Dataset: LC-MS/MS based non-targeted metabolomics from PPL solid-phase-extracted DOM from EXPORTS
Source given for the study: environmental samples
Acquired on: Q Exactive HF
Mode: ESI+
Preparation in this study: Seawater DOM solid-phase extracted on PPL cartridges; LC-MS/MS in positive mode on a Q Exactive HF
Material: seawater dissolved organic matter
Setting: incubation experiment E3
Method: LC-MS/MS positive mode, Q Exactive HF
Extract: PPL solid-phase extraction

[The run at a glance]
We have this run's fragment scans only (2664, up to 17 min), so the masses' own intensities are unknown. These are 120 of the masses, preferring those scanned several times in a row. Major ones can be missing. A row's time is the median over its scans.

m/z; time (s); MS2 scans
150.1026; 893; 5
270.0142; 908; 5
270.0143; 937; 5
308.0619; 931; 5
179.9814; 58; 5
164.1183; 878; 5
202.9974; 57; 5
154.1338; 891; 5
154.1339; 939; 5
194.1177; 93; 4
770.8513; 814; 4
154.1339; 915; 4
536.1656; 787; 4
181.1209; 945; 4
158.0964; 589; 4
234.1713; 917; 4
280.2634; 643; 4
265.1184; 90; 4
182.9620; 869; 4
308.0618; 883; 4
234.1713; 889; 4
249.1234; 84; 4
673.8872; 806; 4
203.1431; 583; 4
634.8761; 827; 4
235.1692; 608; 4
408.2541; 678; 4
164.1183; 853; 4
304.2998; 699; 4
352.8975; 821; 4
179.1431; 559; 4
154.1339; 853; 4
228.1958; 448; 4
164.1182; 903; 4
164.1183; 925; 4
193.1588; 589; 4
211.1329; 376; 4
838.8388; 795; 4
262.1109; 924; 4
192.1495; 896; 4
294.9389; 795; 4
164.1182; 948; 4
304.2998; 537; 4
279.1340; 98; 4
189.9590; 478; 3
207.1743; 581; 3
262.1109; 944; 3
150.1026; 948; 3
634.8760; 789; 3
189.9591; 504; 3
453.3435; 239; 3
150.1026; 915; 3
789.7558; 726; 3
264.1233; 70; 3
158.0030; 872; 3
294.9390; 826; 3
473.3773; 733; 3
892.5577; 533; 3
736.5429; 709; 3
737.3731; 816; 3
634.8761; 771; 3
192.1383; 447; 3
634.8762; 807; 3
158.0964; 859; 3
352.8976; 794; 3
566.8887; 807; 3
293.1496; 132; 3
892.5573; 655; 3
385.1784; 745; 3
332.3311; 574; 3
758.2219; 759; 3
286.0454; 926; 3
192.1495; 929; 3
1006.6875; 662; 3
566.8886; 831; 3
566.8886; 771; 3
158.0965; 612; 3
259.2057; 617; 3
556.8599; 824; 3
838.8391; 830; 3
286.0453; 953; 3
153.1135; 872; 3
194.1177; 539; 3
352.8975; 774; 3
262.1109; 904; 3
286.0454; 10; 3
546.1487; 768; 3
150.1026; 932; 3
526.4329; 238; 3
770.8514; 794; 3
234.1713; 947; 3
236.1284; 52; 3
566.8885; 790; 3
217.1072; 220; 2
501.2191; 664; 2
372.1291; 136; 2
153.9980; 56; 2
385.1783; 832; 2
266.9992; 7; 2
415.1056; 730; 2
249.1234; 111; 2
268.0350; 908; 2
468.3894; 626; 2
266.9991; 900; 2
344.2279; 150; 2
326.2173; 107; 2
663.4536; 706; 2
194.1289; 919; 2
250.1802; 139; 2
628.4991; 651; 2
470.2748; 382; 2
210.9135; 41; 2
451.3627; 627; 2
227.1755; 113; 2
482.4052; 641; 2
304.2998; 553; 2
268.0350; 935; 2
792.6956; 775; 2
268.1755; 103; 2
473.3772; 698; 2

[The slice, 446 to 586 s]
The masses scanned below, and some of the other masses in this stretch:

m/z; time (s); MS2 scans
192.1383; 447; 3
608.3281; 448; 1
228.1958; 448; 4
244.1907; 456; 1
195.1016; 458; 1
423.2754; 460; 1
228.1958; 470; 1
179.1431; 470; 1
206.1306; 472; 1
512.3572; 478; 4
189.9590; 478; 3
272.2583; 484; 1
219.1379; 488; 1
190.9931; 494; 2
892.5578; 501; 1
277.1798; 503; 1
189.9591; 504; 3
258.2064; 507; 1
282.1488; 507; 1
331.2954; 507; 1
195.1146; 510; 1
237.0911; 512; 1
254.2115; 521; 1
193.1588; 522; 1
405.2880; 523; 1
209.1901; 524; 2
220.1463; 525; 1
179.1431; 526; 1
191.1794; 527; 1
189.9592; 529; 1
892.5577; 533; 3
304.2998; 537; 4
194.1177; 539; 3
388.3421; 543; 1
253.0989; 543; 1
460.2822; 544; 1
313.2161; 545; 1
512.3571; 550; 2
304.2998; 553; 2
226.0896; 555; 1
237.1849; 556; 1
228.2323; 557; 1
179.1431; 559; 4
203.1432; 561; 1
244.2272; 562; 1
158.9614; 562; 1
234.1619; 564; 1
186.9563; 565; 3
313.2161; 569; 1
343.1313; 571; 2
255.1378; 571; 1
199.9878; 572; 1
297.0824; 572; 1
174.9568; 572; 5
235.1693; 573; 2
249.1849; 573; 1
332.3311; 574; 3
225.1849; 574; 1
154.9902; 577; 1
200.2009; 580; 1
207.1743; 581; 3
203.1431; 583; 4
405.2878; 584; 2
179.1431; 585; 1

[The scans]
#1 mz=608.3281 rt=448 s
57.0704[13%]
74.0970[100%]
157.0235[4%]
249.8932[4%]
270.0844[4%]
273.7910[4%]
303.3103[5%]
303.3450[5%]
By mass alone: 74.0970 C4H12N+, 57.0704 C4H9+. No confident formula. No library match.

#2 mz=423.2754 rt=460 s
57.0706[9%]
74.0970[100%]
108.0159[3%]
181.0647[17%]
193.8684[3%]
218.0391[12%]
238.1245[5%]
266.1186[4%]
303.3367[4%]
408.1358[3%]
By mass alone: 74.0970 C4H12N+. Candidate ion formulas, none certain: C25H35N4O2+ 0.22. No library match.

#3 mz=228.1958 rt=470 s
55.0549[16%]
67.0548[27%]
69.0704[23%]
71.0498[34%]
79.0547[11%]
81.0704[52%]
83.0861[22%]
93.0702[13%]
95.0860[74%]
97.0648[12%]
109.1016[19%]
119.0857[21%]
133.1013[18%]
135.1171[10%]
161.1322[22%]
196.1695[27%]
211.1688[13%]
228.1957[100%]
Likely formula C13H25NO2 ([M+H]+, ion C13H26NO2+).
Peak assignments: m/z 228.1957 C13H26NO2+ (precursor); m/z 211.1688 C13H23O2+ (loss of NH3); m/z 196.1695 C12H22NO+ (loss of CH4O); m/z 161.1322 C12H17+; m/z 135.1171 C10H15+; m/z 133.1013 C10H13+; m/z 119.0857 C9H11+; m/z 109.1016 C8H13+; m/z 97.0648 C6H9O+; m/z 95.0860 C7H11+; m/z 93.0702 C7H9+; m/z 83.0861 C6H11+; m/z 81.0704 C6H9+; m/z 79.0547 C6H7+; m/z 71.0498 C4H7O+; m/z 69.0704 C5H9+; m/z 67.0548 C5H7+; m/z 55.0549 C4H7+

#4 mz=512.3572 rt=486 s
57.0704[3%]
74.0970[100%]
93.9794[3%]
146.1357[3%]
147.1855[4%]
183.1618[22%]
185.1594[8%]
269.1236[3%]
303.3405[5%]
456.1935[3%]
By mass alone: 74.0970 C4H12N+. Candidate ion formulas, none certain: C28H50NO7+ 0.10. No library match.

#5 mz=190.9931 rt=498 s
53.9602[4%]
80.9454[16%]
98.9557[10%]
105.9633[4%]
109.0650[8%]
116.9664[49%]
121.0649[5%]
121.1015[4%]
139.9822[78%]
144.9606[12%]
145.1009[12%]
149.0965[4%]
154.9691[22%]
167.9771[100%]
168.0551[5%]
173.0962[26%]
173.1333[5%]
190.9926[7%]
Reads as inorganic or metal-containing ion.

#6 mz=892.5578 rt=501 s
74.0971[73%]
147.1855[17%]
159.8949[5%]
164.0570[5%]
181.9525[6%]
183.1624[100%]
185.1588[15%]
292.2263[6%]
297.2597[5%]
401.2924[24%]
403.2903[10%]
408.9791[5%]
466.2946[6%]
By mass alone: 164.0570 C6H6N5O+, 74.0971 C4H12N+. No confident formula. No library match.

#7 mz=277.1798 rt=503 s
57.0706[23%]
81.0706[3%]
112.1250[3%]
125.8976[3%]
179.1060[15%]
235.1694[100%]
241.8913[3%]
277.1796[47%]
Tentatively (2,6-ditert-butyl-4-formylphenyl) acetate, CC(=O)Oc1c(C(C)(C)C)cc(C=O)cc1C(C)(C)C or a related isomer (C17H24O3, [M+H]+).
Ranked candidates for C17H24O3 [M+H]+: (2,6-ditert-butyl-4-formylphenyl) acetate, CC(=O)Oc1c(C(C)(C)C)cc(C=O)cc1C(C)(C)C 0.21; (2,4-ditert-butyl-6-formylphenyl) acetate, CC(=O)Oc1c(C=O)cc(C(C)(C)C)cc1C(C)(C)C 0.05; (3,6-ditert-butyl-2-formylphenyl) acetate, CC(=O)Oc1c(C(C)(C)C)ccc(C(C)(C)C)c1C=O 0.03; CC(=O)OC=C1C=C(C(C)(C)C)C(=O)C(C(C)(C)C)=C1 0.03; something else 0.68
Peak assignments: m/z 277.1796 C17H25O3+ (precursor); m/z 235.1694 C15H23O2+ (loss of C2H2O); m/z 57.0706 C4H9+

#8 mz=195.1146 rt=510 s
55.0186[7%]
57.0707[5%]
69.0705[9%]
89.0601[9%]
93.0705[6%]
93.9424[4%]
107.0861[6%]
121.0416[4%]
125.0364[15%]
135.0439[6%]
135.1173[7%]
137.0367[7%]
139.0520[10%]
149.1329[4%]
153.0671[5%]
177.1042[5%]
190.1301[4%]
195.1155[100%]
Likely formula C8H19O3P ([M+H]+, ion C8H20O3P+). Likely class: Organic phosphonic acids and derivatives. This scan alone may not settle the call.
Ranked candidates for C8H19O3P [M+H]+: Octylphosphonic acid, CCCCCCCCP(=O)(O)O 0.25; something else 0.75
Peak assignments: m/z 195.1155 C8H20O3P+ (precursor); m/z 153.0671 C5H14O3P+ (loss of C3H6); m/z 139.0520 C4H12O3P+ (loss of C4H8); m/z 137.0367 C4H10O3P+ (loss of C4H10); m/z 125.0364 C3H10O3P+ (loss of C5H10); m/z 107.0861 C8H11+; m/z 93.0705 C7H9+; m/z 69.0705 C5H9+; m/z 57.0707 C4H9+

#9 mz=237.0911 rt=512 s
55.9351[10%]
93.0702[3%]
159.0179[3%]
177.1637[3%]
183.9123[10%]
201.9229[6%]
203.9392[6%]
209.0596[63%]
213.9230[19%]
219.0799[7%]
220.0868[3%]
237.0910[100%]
Likely formula C16H12O2 ([M+H]+, ion C16H13O2+). This scan alone may not settle the call.
Ranked candidates for C16H12O2 [M+H]+: 2-Ethylanthraquinone, CCc1ccc2c(c1)C(=O)c1ccccc1C2=O 0.07; 1-prop-2-enylxanthen-9-one, C=CCc1cccc2oc3ccccc3c(=O)c12 0.04; something else 0.89
Peak assignments: m/z 237.0910 C16H13O2+ (precursor); m/z 209.0596 C14H9O2+ (loss of C2H4)

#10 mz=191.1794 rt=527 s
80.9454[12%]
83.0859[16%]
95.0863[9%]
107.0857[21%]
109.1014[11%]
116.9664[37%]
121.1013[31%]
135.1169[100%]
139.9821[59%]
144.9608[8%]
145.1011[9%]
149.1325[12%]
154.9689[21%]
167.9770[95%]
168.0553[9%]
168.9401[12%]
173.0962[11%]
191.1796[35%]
Ion formula C14H23+; adduct and structure open.

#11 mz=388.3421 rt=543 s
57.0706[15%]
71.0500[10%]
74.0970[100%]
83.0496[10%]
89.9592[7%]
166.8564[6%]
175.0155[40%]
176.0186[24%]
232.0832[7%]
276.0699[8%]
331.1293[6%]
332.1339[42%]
Ion formula probably C22H46NO4+.
Peak assignments: m/z 83.0496 C5H7O+; m/z 74.0970 C4H12N+; m/z 71.0500 C4H7O+; m/z 57.0706 C4H9+

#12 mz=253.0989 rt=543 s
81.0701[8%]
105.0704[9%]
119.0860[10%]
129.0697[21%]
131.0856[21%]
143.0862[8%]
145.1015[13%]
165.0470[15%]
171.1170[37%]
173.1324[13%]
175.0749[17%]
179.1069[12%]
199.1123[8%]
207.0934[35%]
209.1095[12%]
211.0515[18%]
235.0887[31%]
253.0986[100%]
Likely formula C14H17ClO2 ([M+H]+, ion C14H18ClO2+).
Peak assignments: m/z 253.0986 C14H18ClO2+ (precursor); m/z 235.0887 C14H16ClO+ (loss of H2O); m/z 209.1095 C13H18Cl+ (loss of CO2); m/z 207.0934 C13H16Cl+ (loss of CH2O2); m/z 199.1123 C14H15O+; m/z 179.1069 C11H15O2+ (loss of C3H3Cl); m/z 175.0749 C11H11O2+ (loss of C3H7Cl); m/z 173.1324 C13H17+ (loss of CHClO2); m/z 171.1170 C13H15+ (loss of CH3ClO2); m/z 165.0470 C10H10Cl+ (loss of C4H8O2); m/z 145.1015 C11H13+; m/z 143.0862 C11H11+; m/z 131.0856 C10H11+; m/z 129.0697 C10H9+; m/z 119.0860 C9H11+; m/z 105.0704 C8H9+; m/z 81.0701 C6H9+

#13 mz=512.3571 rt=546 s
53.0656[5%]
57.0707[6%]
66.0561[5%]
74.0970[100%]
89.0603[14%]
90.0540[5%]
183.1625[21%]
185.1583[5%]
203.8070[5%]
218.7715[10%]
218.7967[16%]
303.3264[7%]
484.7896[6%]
By mass alone: 89.0603 C4H9O2+, 74.0970 C4H12N+. Candidate ion formulas, none certain: C28H50NO7+ 0.09. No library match.

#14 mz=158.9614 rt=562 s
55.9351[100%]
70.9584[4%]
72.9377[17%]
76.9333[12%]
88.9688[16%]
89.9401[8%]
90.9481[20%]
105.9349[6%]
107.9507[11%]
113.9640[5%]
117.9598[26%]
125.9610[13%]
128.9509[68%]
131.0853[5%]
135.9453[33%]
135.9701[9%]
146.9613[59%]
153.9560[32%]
Reads as salt cluster ion.

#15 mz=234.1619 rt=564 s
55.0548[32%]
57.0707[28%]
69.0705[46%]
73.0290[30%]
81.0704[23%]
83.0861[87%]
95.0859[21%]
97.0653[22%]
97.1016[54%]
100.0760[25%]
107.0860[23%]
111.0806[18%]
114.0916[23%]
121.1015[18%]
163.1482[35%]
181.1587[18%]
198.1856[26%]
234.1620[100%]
Ion formula probably C12H25ClNO+.
Ranked candidates for C12H24ClNO [M+H]+: 12-chlorododecanamide, NC(=O)CCCCCCCCCCCCl 0.37; something else 0.63
Peak assignments: m/z 234.1620 C12H25ClNO+ (precursor); m/z 198.1856 C12H24NO+ (loss of HCl); m/z 121.1015 C9H13+; m/z 114.0916 C6H12NO+; m/z 111.0806 C7H11O+; m/z 107.0860 C8H11+; m/z 100.0760 C5H10NO+; m/z 97.1016 C7H13+; m/z 97.0653 C6H9O+; m/z 95.0859 C7H11+; m/z 83.0861 C6H11+; m/z 81.0704 C6H9+; m/z 69.0705 C5H9+; m/z 57.0707 C4H9+; m/z 55.0548 C4H7+

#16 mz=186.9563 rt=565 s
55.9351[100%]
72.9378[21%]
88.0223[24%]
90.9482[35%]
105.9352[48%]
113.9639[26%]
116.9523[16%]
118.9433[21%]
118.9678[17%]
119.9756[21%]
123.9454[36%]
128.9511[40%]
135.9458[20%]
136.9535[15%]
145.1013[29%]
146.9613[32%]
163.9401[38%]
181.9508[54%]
Reads as inorganic or metal-containing ion.

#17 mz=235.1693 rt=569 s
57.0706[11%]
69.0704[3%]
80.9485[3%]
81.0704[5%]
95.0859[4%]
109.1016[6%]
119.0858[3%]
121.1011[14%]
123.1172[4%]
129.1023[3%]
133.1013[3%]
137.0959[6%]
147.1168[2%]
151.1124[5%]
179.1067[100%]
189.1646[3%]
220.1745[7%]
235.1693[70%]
Likely formula C15H22O2 ([M+H]+, ion C15H23O2+). This scan alone may not settle the call.
Peak assignments: m/z 235.1693 C15H23O2+ (precursor); m/z 179.1067 C11H15O2+ (loss of C4H8); m/z 151.1124 C10H15O+ (loss of C5H8O); m/z 137.0959 C9H13O+ (loss of C6H10O); m/z 123.1172 C9H15+; m/z 121.1011 C9H13+; m/z 109.1016 C8H13+; m/z 81.0704 C6H9+; m/z 57.0706 C4H9+

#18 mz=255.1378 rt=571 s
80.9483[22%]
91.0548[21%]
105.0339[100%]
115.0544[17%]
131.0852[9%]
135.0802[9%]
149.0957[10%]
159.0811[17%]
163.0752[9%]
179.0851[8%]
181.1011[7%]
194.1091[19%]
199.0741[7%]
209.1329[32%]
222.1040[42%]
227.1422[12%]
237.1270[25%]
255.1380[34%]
Likely formula C17H18O2 ([M+H]+, ion C17H19O2+).
Peak assignments: m/z 255.1380 C17H19O2+ (precursor); m/z 222.1040 C16H14O+•; m/z 209.1329 C16H17+ (loss of CH2O2); m/z 194.1091 C15H14+•; m/z 181.1011 C14H13+ (loss of C3H6O2); m/z 179.0851 C14H11+ (loss of C3H8O2); m/z 163.0752 C10H11O2+ (loss of C7H8); m/z 159.0811 C11H11O+ (loss of C6H8O); m/z 149.0957 C10H13O+; m/z 135.0802 C9H11O+; m/z 131.0852 C10H11+; m/z 115.0544 C9H7+; m/z 105.0339 C7H5O+; m/z 91.0548 C7H7+

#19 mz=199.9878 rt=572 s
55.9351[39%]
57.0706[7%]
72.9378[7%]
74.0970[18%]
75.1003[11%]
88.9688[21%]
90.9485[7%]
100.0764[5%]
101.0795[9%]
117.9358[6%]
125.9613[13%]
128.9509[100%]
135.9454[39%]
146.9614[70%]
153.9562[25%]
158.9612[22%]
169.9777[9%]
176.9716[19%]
Reads as inorganic or metal-containing ion.

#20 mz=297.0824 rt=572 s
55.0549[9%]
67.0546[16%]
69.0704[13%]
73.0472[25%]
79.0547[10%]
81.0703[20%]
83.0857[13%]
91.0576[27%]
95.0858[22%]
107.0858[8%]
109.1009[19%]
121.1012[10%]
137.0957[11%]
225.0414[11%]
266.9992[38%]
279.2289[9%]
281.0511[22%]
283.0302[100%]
By mass alone: 95.0858 C7H11+, 83.0857 C6H11+, 81.0703 C6H9+, 79.0547 C6H7+, 69.0704 C5H9+, 67.0546 C5H7+. No confident formula. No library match.

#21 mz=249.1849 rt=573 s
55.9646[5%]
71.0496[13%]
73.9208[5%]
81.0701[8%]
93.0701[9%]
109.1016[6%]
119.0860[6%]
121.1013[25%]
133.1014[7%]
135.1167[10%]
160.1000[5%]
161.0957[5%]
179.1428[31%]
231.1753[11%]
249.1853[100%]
Likely formula C16H24O2 ([M+H]+, ion C16H25O2+).
Peak assignments: m/z 249.1853 C16H25O2+ (precursor); m/z 231.1753 C16H23O+ (loss of H2O); m/z 179.1428 C12H19O+ (loss of C4H6O); m/z 161.0957 C11H13O+ (loss of C5H12O); m/z 135.1167 C10H15+; m/z 133.1014 C10H13+; m/z 121.1013 C9H13+; m/z 119.0860 C9H11+; m/z 109.1016 C8H13+; m/z 93.0701 C7H9+; m/z 81.0701 C6H9+; m/z 71.0496 C4H7O+

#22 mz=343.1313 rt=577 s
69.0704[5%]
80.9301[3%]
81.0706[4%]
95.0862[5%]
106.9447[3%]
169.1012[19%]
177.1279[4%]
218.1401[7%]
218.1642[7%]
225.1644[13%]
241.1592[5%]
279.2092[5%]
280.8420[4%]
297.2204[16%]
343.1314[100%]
By mass alone: 169.1012 C13H13+, 95.0862 C7H11+, 69.0704 C5H9+. No confident formula. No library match.

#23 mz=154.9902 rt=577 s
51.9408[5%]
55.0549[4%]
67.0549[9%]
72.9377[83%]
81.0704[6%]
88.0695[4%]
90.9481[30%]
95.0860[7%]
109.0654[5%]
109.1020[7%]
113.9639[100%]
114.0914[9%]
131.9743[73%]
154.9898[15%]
Reads as inorganic or metal-containing ion.

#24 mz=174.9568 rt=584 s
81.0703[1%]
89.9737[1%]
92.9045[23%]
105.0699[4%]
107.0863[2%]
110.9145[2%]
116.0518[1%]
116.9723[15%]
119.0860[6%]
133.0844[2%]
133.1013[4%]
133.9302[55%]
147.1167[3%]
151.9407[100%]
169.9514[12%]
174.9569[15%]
Reads as inorganic or metal-containing ion.

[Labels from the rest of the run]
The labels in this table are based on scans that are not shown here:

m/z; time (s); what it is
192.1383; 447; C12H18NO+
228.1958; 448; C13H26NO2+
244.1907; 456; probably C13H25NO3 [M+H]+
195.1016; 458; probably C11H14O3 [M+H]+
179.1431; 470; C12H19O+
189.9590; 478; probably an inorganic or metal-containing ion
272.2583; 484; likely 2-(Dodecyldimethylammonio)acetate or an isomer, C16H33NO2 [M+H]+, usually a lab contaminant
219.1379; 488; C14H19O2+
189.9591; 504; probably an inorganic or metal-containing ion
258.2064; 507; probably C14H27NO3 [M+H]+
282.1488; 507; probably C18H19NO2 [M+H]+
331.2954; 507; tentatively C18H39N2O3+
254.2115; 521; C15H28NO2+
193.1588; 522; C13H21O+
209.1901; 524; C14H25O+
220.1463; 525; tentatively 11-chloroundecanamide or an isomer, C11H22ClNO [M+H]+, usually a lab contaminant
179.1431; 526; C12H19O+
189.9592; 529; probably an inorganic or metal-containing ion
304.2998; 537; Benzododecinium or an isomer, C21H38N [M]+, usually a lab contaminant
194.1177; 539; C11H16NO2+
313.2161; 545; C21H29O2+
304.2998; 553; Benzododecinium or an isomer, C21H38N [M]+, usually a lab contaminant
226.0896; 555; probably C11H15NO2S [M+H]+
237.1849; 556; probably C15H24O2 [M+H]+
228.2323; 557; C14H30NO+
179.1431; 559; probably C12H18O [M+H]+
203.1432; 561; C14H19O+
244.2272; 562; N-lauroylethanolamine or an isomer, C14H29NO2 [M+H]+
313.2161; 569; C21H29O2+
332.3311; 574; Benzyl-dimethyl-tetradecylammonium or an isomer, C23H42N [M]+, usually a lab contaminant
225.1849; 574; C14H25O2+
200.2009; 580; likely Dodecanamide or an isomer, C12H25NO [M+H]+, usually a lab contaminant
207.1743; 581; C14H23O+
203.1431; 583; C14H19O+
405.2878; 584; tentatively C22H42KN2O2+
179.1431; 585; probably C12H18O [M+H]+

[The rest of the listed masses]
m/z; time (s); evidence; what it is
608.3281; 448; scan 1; no label
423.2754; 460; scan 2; no label
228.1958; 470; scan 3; probably C13H25NO2 [M+H]+
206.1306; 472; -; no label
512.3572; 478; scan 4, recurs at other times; no label (perhaps background, or a peak's tail)
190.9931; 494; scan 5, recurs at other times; probably an inorganic or metal-containing ion (perhaps background, or a peak's tail)
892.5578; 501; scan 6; no label
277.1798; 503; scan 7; tentatively (2,6-ditert-butyl-4-formylphenyl) acetate or an isomer, C17H24O3 [M+H]+, usually a lab contaminant
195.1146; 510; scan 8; probably C8H19O3P [M+H]+
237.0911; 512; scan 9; probably C16H12O2 [M+H]+
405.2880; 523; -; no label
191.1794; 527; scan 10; probably C14H23+
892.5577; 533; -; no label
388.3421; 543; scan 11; tentatively C22H46NO4+
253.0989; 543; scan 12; probably C14H17ClO2 [M+H]+
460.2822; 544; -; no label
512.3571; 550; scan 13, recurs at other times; no label (perhaps background, or a peak's tail)
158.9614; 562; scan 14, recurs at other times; probably a salt cluster ion (perhaps background, or a peak's tail)
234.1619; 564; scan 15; tentatively C12H25ClNO+
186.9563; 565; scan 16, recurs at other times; probably an inorganic or metal-containing ion (perhaps background, or a peak's tail)
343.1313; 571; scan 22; no label
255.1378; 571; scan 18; probably C17H18O2 [M+H]+
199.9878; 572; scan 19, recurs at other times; probably an inorganic or metal-containing ion (perhaps background, or a peak's tail)
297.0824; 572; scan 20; no label
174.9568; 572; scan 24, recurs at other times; probably an inorganic or metal-containing ion (perhaps background, or a peak's tail)
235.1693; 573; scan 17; probably C15H22O2 [M+H]+
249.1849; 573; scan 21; probably C16H24O2 [M+H]+
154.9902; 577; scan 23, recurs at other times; probably an inorganic or metal-containing ion (perhaps background, or a peak's tail)